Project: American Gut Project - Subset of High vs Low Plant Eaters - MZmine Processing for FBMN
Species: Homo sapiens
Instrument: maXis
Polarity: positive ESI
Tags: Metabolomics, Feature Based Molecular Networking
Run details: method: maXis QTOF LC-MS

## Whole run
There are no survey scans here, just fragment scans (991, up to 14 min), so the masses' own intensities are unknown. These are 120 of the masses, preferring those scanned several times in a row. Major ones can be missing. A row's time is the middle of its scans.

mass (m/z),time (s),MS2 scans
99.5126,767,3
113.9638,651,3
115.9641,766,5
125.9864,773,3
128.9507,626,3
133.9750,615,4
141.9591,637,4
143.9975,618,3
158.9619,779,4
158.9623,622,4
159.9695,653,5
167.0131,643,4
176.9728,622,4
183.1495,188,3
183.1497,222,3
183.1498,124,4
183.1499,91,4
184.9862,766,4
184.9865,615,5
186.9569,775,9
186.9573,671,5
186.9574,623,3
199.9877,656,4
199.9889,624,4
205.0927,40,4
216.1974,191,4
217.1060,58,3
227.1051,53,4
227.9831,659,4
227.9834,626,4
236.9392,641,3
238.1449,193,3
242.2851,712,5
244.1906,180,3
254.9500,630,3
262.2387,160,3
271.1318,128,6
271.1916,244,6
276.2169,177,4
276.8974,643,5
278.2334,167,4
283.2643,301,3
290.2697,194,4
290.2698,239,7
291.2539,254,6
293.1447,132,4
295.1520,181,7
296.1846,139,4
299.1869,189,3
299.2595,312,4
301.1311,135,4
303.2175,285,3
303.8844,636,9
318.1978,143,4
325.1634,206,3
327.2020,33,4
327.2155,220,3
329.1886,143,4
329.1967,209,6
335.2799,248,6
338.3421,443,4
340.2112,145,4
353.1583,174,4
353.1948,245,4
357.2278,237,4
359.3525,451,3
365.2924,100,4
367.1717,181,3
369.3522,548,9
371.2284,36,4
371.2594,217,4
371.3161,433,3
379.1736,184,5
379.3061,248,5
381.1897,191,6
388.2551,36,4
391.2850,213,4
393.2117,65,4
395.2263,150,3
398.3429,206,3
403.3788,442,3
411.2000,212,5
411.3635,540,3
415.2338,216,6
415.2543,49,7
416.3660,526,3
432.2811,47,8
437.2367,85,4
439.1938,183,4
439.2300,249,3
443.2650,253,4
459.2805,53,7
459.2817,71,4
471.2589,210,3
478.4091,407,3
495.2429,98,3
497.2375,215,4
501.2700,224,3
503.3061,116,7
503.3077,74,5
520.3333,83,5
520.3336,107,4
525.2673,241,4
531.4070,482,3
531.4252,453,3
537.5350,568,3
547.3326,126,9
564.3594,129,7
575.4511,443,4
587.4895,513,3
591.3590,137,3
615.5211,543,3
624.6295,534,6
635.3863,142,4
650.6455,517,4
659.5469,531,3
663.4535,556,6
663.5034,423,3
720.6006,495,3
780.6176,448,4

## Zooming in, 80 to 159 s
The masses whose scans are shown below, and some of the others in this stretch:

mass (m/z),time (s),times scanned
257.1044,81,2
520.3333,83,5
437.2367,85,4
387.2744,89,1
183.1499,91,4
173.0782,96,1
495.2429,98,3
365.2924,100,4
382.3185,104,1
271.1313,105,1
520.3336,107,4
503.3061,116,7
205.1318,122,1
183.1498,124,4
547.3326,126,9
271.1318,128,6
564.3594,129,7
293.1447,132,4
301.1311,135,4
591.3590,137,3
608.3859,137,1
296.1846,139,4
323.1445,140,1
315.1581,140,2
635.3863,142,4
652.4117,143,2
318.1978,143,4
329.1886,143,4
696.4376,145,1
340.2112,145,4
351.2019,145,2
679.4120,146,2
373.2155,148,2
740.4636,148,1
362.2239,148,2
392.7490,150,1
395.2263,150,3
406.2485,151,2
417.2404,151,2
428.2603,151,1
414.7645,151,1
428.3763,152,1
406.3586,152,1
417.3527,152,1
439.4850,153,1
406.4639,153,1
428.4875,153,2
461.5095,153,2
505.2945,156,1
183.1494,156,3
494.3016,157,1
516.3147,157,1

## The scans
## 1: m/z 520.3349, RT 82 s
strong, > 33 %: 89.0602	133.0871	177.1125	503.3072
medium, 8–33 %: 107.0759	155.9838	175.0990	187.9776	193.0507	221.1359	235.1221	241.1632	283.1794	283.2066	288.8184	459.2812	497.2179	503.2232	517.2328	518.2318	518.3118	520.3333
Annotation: Ion formula probably C22H50NO12+.

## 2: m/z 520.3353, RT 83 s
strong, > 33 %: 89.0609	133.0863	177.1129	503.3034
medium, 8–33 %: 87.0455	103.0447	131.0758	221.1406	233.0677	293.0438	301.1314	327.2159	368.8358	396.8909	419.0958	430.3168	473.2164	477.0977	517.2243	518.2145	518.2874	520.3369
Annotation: Ion formula probably C22H50NO12+. Estimated probability 0.74. Class: Organooxygen compounds.
Peaks: 133.0863 = C6H13O3+; 177.1129 = C8H17O4+; 221.1406 = C13H19NO2+•; 503.3034 = C22H47O12+ loss of NH3; 520.3369 = precursor

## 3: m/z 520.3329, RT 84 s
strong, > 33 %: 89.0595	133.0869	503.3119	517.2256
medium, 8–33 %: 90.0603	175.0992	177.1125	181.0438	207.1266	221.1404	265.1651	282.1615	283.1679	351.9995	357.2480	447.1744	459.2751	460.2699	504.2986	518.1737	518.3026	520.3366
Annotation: Likely undecaethylene glycol, OCCOCCOCCOCCOCCOCCOCCOCCOCCOCCOCCO (C22H46O12, [M+NH4]+).

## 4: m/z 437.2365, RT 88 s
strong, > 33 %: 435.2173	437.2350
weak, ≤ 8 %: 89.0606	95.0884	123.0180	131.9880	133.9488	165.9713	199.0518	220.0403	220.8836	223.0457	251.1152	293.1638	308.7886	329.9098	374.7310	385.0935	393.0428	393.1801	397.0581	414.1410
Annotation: By mass alone: 123.0180 C5H3N2O2+, 89.0606 C4H9O2+. No confident formula. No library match.

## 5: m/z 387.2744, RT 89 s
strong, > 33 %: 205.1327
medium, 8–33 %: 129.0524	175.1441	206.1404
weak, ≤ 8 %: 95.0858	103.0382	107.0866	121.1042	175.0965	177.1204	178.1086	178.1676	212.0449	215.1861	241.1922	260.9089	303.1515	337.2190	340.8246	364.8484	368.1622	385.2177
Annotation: Ion formula probably C20H36N4NaO2+. This scan alone may not settle the call. Estimated probability 0.90.
Peaks: 95.0858 = C7H11+; 175.1441 = C8H19N2O2+; 205.1327 = C12H17N2O+; 206.1404 = C12H18N2O+•; 215.1861 = C10H23N4O+

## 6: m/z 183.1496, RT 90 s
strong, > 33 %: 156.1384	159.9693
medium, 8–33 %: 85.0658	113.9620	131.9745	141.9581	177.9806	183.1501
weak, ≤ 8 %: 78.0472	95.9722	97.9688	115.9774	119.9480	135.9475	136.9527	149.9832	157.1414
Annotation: C10H19N2O+; most likely C10H18N2O as [M+H]+. No structure assigned. Much of the strong signal is not assigned to this ion.

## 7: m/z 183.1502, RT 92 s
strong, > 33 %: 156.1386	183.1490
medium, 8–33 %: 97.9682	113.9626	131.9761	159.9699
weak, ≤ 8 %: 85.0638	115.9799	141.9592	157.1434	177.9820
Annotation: C10H19N2O+; most likely C10H18N2O as [M+H]+. No structure assigned. Estimated probability 0.92.
Peaks: 156.1386 = C9H18NO+ loss of HCN; 183.1490 = precursor

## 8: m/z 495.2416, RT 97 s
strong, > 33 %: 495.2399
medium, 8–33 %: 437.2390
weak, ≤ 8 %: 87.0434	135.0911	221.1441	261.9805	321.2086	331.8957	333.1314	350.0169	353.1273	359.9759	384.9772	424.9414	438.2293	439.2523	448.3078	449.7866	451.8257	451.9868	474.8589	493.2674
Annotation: By mass alone: 135.0911 C8H11N2+, 87.0434 C4H7O2+. No confident formula. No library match.

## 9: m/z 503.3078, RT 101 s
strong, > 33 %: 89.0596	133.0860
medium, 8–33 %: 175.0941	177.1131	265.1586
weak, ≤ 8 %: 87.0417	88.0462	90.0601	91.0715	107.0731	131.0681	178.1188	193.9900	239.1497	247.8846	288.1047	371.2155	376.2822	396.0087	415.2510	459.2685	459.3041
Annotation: Likely undecaethylene glycol, OCCOCCOCCOCCOCCOCCOCCOCCOCCOCCOCCO (C22H46O12, [M+H]+). Estimated probability 0.73. Class: Organooxygen compounds. This scan alone may not settle the call.
Ranked candidates for C22H46O12 [M+H]+: 73% undecaethylene glycol, OCCOCCOCCOCCOCCOCCOCCOCCOCCOCCOCCO; 27% something else
Peaks: 89.0596 = C4H9O2+ (*CCOCCO); 133.0860 = C6H13O3+ (*CCOCCOCCO); 265.1586 = C19H21O+

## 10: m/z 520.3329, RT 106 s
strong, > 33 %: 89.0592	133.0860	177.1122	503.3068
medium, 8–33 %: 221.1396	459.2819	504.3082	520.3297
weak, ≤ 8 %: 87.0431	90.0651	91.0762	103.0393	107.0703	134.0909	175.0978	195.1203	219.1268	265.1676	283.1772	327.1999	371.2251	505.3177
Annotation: Level 3: C22H46O12 | [M+NH4]+ | undecaethylene glycol or isomer | OCCOCCOCCOCCOCCOCCOCCOCCOCCOCCOCCO. Compound class: Organic oxygen compounds / Organooxygen compounds.
Peaks: 87.0431 = C4H7O2+; 89.0592 = C4H9O2+; 133.0860 = C6H13O3+; 177.1122 = C8H17O4+; 221.1396 = C13H19NO2+•; 503.3068 = C22H47O12+ loss of NH3; 520.3297 = precursor

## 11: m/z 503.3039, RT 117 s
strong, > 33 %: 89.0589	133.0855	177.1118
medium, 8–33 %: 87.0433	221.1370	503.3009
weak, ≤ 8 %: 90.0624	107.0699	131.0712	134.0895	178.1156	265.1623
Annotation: [M+H]+, C22H46O12, OCCOCCOCCOCCOCCOCCOCCOCCOCCOCCOCCO, undecaethylene glycol [level 2]. Belongs to Organic oxygen compounds / Organooxygen compounds.
Peaks: 87.0433 = C4H7O2+; 89.0589 = C4H9O2+ (*CCOCCO); 107.0699 = C4H11O3+ (*OCCOCCO); 133.0855 = C6H13O3+ (*CCOCCOCCO); 177.1118 = C8H17O4+ (*CCOCCOCCOCCO); 221.1370 = C10H21O5+ (*CCOCCOCCOCCOCCO); 503.3009 = precursor

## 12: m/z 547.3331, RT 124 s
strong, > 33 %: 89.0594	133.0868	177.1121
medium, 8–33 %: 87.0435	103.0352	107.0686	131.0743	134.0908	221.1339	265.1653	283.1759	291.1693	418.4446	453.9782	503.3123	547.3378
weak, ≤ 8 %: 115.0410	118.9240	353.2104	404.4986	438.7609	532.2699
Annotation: Likely dodecaethylene glycol, OCCOCCOCCOCCOCCOCCOCCOCCOCCOCCOCCOCCO (C24H50O13, [M+H]+). Estimated probability 0.83. Class: Organooxygen compounds.
Ranked candidates for C24H50O13 [M+H]+: 83% dodecaethylene glycol, OCCOCCOCCOCCOCCOCCOCCOCCOCCOCCOCCOCCO; 5% OCCOCCOCCOCCOCCOCCCCOCCOCCOCCOCCOCCOO; 12% something else
Peaks: 87.0435 = C4H7O2+; 89.0594 = C4H9O2+ (*CCOCCO); 133.0868 = C6H13O3+ (*CCOCCOCCO); 177.1121 = C8H17O4+ (*CCOCCOCCOCCO); 265.1653 = C12H25O6+ (*CCOCCOCCOCCOCCOCCO); 283.1759 = C12H27O7+ (*OCCOCCOCCOCCOCCOCCO); 547.3378 = precursor

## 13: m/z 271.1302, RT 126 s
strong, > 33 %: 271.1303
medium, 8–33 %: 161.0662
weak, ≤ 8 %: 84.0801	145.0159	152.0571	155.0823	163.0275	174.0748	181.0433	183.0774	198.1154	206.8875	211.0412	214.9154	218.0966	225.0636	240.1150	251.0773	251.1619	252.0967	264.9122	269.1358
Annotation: By mass alone: 84.0801 C5H10N+. Possible markers: 84.0801 (lysine or pipecolate immonium). No confident formula. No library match.

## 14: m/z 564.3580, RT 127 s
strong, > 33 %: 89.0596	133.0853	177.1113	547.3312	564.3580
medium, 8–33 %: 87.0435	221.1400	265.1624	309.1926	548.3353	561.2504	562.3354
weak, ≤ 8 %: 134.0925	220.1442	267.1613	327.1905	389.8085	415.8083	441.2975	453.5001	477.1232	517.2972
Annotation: Elutes with scan 12, and together they fit one molecule, C24H50O13, as [M+H]+ there and [M+NH4]+ here. C24H50O13, [M+NH4]+: dodecaethylene glycol or an isomer (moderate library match). OCCOCCOCCOCCOCCOCCOCCOCCOCCOCCOCCOCCO. Class: Organic oxygen compounds > Organooxygen compounds.
Peaks: 87.0435 = C4H7O2+; 89.0596 = C4H9O2+; 133.0853 = C6H13O3+; 177.1113 = C8H17O4+; 221.1400 = C13H19NO2+•; 309.1926 = C17H27NO4+•; 547.3312 = C24H51O13+ loss of NH3; 564.3580 = precursor

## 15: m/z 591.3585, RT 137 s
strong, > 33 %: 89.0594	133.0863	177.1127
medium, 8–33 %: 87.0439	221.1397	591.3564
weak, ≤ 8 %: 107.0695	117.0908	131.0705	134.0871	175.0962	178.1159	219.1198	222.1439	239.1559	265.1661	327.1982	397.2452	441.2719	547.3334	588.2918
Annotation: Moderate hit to HO-PEG13-OH, OCCOCCOCCOCCOCCOCCOCCOCCOCCOCCOCCOCCOCCO; C26H54O14 as [M+H]+. The formula is firmer than the structure.
Peaks: 87.0439 = C4H7O2+; 89.0594 = C4H9O2+; 117.0908 = C6H13O2+; 131.0705 = C6H11O3+; 133.0863 = C6H13O3+; 175.0962 = C8H15O4+; 177.1127 = C8H17O4+; 591.3564 = precursor

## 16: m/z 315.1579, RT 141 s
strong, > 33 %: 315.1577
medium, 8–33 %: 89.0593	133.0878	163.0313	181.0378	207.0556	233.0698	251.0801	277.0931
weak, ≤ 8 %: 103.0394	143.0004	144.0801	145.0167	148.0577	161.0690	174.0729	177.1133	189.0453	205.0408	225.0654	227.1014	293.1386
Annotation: By mass alone: 144.0801 C10H10N+, 103.0394 C4H7O3+, 89.0593 C4H9O2+. Possible markers: 89.0593 (polyethylene glycol unit). No confident formula. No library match.

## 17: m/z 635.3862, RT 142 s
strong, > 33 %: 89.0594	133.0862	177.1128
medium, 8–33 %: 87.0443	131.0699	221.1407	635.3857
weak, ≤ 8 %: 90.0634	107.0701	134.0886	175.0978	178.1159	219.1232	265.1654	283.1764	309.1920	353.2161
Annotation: Likely HO-PEG14-OH, OCCOCCOCCOCCOCCOCCOCCOCCOCCOCCOCCOCCOCCOCCO (C28H58O15, [M+H]+). Estimated probability 0.81. Class: Organooxygen compounds.
Ranked candidates for C28H58O15 [M+H]+: 81% HO-PEG14-OH, OCCOCCOCCOCCOCCOCCOCCOCCOCCOCCOCCOCCOCCOCCO; 19% something else
Peaks: 87.0443 = C4H7O2+; 89.0594 = C4H9O2+ (*CCOCCO); 131.0699 = C6H11O3+; 133.0862 = C6H13O3+ (*CCOCCOCCO); 177.1128 = C8H17O4+ (*CCOCCOCCOCCO); 635.3857 = precursor

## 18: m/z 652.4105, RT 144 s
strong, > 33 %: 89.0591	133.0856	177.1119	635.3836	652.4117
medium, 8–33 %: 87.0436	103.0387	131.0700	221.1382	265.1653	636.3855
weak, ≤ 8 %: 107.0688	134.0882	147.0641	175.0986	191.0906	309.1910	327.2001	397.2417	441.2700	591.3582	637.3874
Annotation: Comes out with scan 17, and the two masses fit one molecule, C28H58O15, as [M+H]+ there and [M+NH4]+ here. [M+NH4]+ of C28H58O15. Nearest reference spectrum HO-PEG14-OH, C(COCCO)OCCOCCOCCOCCOCCOCCOCCOCCOCCOCCOCCOCCO; the fit is partial, so an isomer is as likely.
Peaks: 87.0436 = C4H7O2+; 89.0591 = C4H9O2+; 131.0700 = C6H11O3+; 133.0856 = C6H13O3+; 177.1119 = C8H17O4+; 221.1382 = C10H21O5+; 652.4117 = precursor

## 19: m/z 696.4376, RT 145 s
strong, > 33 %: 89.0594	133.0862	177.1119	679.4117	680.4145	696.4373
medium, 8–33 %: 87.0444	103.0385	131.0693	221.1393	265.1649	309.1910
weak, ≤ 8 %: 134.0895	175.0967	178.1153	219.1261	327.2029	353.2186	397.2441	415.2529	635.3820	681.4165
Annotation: Likely HO-PEG15-OH, OCCOCCOCCOCCOCCOCCOCCOCCOCCOCCOCCOCCOCCOCCOCCO (C30H62O16, [M+NH4]+). Estimated probability 0.75. Class: Organooxygen compounds.
Ranked candidates for C30H62O16 [M+NH4]+: 75% HO-PEG15-OH, OCCOCCOCCOCCOCCOCCOCCOCCOCCOCCOCCOCCOCCOCCOCCO; 25% something else
Peaks: 87.0444 = C4H7O2+; 89.0594 = C4H9O2+ (*CCOCCO); 103.0385 = C4H7O3+; 131.0693 = C6H11O3+; 133.0862 = C6H13O3+ (*CCOCCOCCO); 175.0967 = C8H15O4+; 177.1119 = C8H17O4+ (*CCOCCOCCOCCO); 221.1393 = C10H21O5+ (*CCOCCOCCOCCOCCO); 265.1649 = C12H25O6+ (*CCOCCOCCOCCOCCOCCO); 309.1910 = C14H29O7+ (*CCOCCOCCOCCOCCOCCOCCO); 327.2029 = C14H31O8+ (*OCCOCCOCCOCCOCCOCCOCCO); 635.3820 = C28H59O15+ (*OCCOCCOCCOCCOCCOCCOCCOCCOCCOCCOCCOCCOCCOCCO); 679.4117 = C30H63O16+ loss of NH3; 696.4373 = precursor

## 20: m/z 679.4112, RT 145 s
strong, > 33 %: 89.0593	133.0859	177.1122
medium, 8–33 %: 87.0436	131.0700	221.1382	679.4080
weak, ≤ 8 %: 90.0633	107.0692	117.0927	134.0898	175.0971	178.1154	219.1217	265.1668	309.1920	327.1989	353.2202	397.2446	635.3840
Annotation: Elutes with scan 19, and the two masses fit one molecule, C30H62O16, as [M+NH4]+ there and [M+H]+ here. That would make the ion C30H63O16+.
Peaks: 87.0436 = C4H7O2+; 89.0593 = C4H9O2+; 131.0700 = C6H11O3+; 133.0859 = C6H13O3+; 175.0971 = C8H15O4+; 177.1122 = C8H17O4+; 219.1217 = C10H19O5+; 221.1382 = C10H21O5+; 679.4080 = precursor

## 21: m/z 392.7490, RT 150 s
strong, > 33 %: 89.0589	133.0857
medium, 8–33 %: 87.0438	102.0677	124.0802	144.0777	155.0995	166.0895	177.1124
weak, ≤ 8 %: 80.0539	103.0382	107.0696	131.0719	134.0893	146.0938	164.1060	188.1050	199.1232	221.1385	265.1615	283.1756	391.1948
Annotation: By mass alone: 103.0382 C4H7O3+, 89.0589 C4H9O2+, 87.0438 C4H7O2+. Possible markers: 89.0589 (polyethylene glycol unit). No confident formula. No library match.

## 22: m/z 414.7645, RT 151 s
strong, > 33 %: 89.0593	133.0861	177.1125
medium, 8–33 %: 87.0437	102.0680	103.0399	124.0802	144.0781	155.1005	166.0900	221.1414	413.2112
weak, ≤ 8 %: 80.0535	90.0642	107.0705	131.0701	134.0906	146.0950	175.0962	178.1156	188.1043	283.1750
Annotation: By mass alone: 133.0861 C6H13O3+, 89.0593 C4H9O2+, 87.0437 C4H7O2+. Possible markers: 133.0861 (polyethylene glycol unit), 89.0593 (polyethylene glycol unit). No confident formula. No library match.

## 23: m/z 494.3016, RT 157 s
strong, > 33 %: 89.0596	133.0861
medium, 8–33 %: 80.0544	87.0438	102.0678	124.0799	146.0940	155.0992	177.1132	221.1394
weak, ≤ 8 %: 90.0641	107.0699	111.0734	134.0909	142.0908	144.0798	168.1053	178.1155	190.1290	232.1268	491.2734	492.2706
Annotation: By mass alone: 133.0861 C6H13O3+, 89.0596 C4H9O2+, 87.0438 C4H7O2+. Possible markers: 133.0861 (polyethylene glycol unit), 89.0596 (polyethylene glycol unit). No confident formula. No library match.

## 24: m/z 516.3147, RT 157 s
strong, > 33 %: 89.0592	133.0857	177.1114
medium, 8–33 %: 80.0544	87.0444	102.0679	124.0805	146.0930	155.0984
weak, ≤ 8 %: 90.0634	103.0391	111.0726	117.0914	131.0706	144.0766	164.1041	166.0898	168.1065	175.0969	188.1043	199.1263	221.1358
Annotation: By mass alone: 131.0706 C6H11O3+, 117.0914 C6H13O2+, 89.0592 C4H9O2+, 87.0444 C4H7O2+. Possible markers: 89.0592 (polyethylene glycol unit). No confident formula. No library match.

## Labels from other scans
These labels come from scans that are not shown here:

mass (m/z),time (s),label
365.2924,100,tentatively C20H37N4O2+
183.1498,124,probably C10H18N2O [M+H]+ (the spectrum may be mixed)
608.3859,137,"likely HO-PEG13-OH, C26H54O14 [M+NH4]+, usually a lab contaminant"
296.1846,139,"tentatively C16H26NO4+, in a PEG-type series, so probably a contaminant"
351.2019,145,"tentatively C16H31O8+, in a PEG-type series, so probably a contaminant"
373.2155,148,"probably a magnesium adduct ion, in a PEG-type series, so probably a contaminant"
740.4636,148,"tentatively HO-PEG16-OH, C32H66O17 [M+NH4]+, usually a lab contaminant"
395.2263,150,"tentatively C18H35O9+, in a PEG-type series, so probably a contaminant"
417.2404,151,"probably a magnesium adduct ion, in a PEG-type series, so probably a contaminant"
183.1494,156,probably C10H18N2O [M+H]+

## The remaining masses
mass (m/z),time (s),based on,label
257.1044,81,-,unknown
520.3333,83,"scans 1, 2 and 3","likely undecaethylene glycol, C22H46O12 [M+NH4]+, usually a lab contaminant"
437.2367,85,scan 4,unknown
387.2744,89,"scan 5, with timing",probably [2M+Na]+ of the molecule that gives 183.1499 (C10H18N2O)
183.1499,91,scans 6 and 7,probably C10H18N2O [M+H]+ (the spectrum may be mixed)
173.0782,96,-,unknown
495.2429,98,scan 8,unknown
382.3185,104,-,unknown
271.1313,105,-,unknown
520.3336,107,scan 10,"tentatively undecaethylene glycol or an isomer, C22H46O12 [M+NH4]+, usually a lab contaminant"
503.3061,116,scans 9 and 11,"likely undecaethylene glycol, C22H46O12 [M+H]+, usually a lab contaminant"
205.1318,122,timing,probably [M+Na]+ of the molecule that gives 183.1498 (C10H18N2O)
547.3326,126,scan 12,"likely dodecaethylene glycol, C24H50O13 [M+H]+, usually a lab contaminant"
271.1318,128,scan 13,unknown
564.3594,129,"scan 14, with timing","probably [M+NH4]+ of the molecule that gives 547.3326 (likely dodecaethylene glycol), usually a lab contaminant"
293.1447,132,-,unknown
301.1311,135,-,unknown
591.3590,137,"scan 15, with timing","probably [M+H]+ of the molecule that gives 608.3859 (likely HO-PEG13-OH), usually a lab contaminant"
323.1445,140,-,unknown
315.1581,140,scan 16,unknown
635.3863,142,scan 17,"likely HO-PEG14-OH, C28H58O15 [M+H]+, usually a lab contaminant"
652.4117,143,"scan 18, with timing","probably [M+NH4]+ of the molecule that gives 635.3863 (likely HO-PEG14-OH), usually a lab contaminant"
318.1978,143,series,"probably a PEG-type polymer or detergent, in a series with steps of C2H4O"
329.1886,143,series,"probably a PEG-type polymer or detergent, in a series with steps of C2H4O"
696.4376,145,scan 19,"likely HO-PEG15-OH, C30H62O16 [M+NH4]+, usually a lab contaminant"
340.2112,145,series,"probably a PEG-type polymer or detergent, in a series with steps of C2H4O"
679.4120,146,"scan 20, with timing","probably [M+H]+ of the molecule that gives 696.4376 (likely HO-PEG15-OH), usually a lab contaminant"
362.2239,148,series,"probably a PEG-type polymer or detergent, in a series with steps of C2H4O"
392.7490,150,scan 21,unknown
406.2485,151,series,"probably a PEG-type polymer or detergent, in a series with steps of C2H4O"
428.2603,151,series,"probably a PEG-type polymer or detergent, in a series with steps of C2H4O"
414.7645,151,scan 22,unknown
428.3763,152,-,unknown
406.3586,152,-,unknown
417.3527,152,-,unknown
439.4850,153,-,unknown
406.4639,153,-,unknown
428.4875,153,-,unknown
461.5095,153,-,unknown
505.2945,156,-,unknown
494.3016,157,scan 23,unknown
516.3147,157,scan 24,unknown

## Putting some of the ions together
- At 91 s, 2 masses probably come from one molecule, C10H18N2O: 183.1499 [M+H]+ and 387.2744 [2M+Na]+.
- At 124 s, 2 masses probably come from one molecule, C10H18N2O: 183.1498 [M+H]+ and 205.1318 [M+Na]+.
- At 126 s, 2 masses probably come from one molecule, likely dodecaethylene glycol (C24H50O13), usually a lab contaminant: 547.3326 [M+H]+ and 564.3594 [M+NH4]+.
- At 137 s, 2 masses probably come from one molecule, likely HO-PEG13-OH (C26H54O14), usually a lab contaminant: 608.3859 [M+NH4]+ and 591.3590 [M+H]+.
- At 142 s, 2 masses probably come from one molecule, likely HO-PEG14-OH (C28H58O15), usually a lab contaminant: 635.3863 [M+H]+ and 652.4117 [M+NH4]+.
- At 145 s, 2 masses probably come from one molecule, likely HO-PEG15-OH (C30H62O16), usually a lab contaminant: 696.4376 [M+NH4]+ and 679.4120 [M+H]+.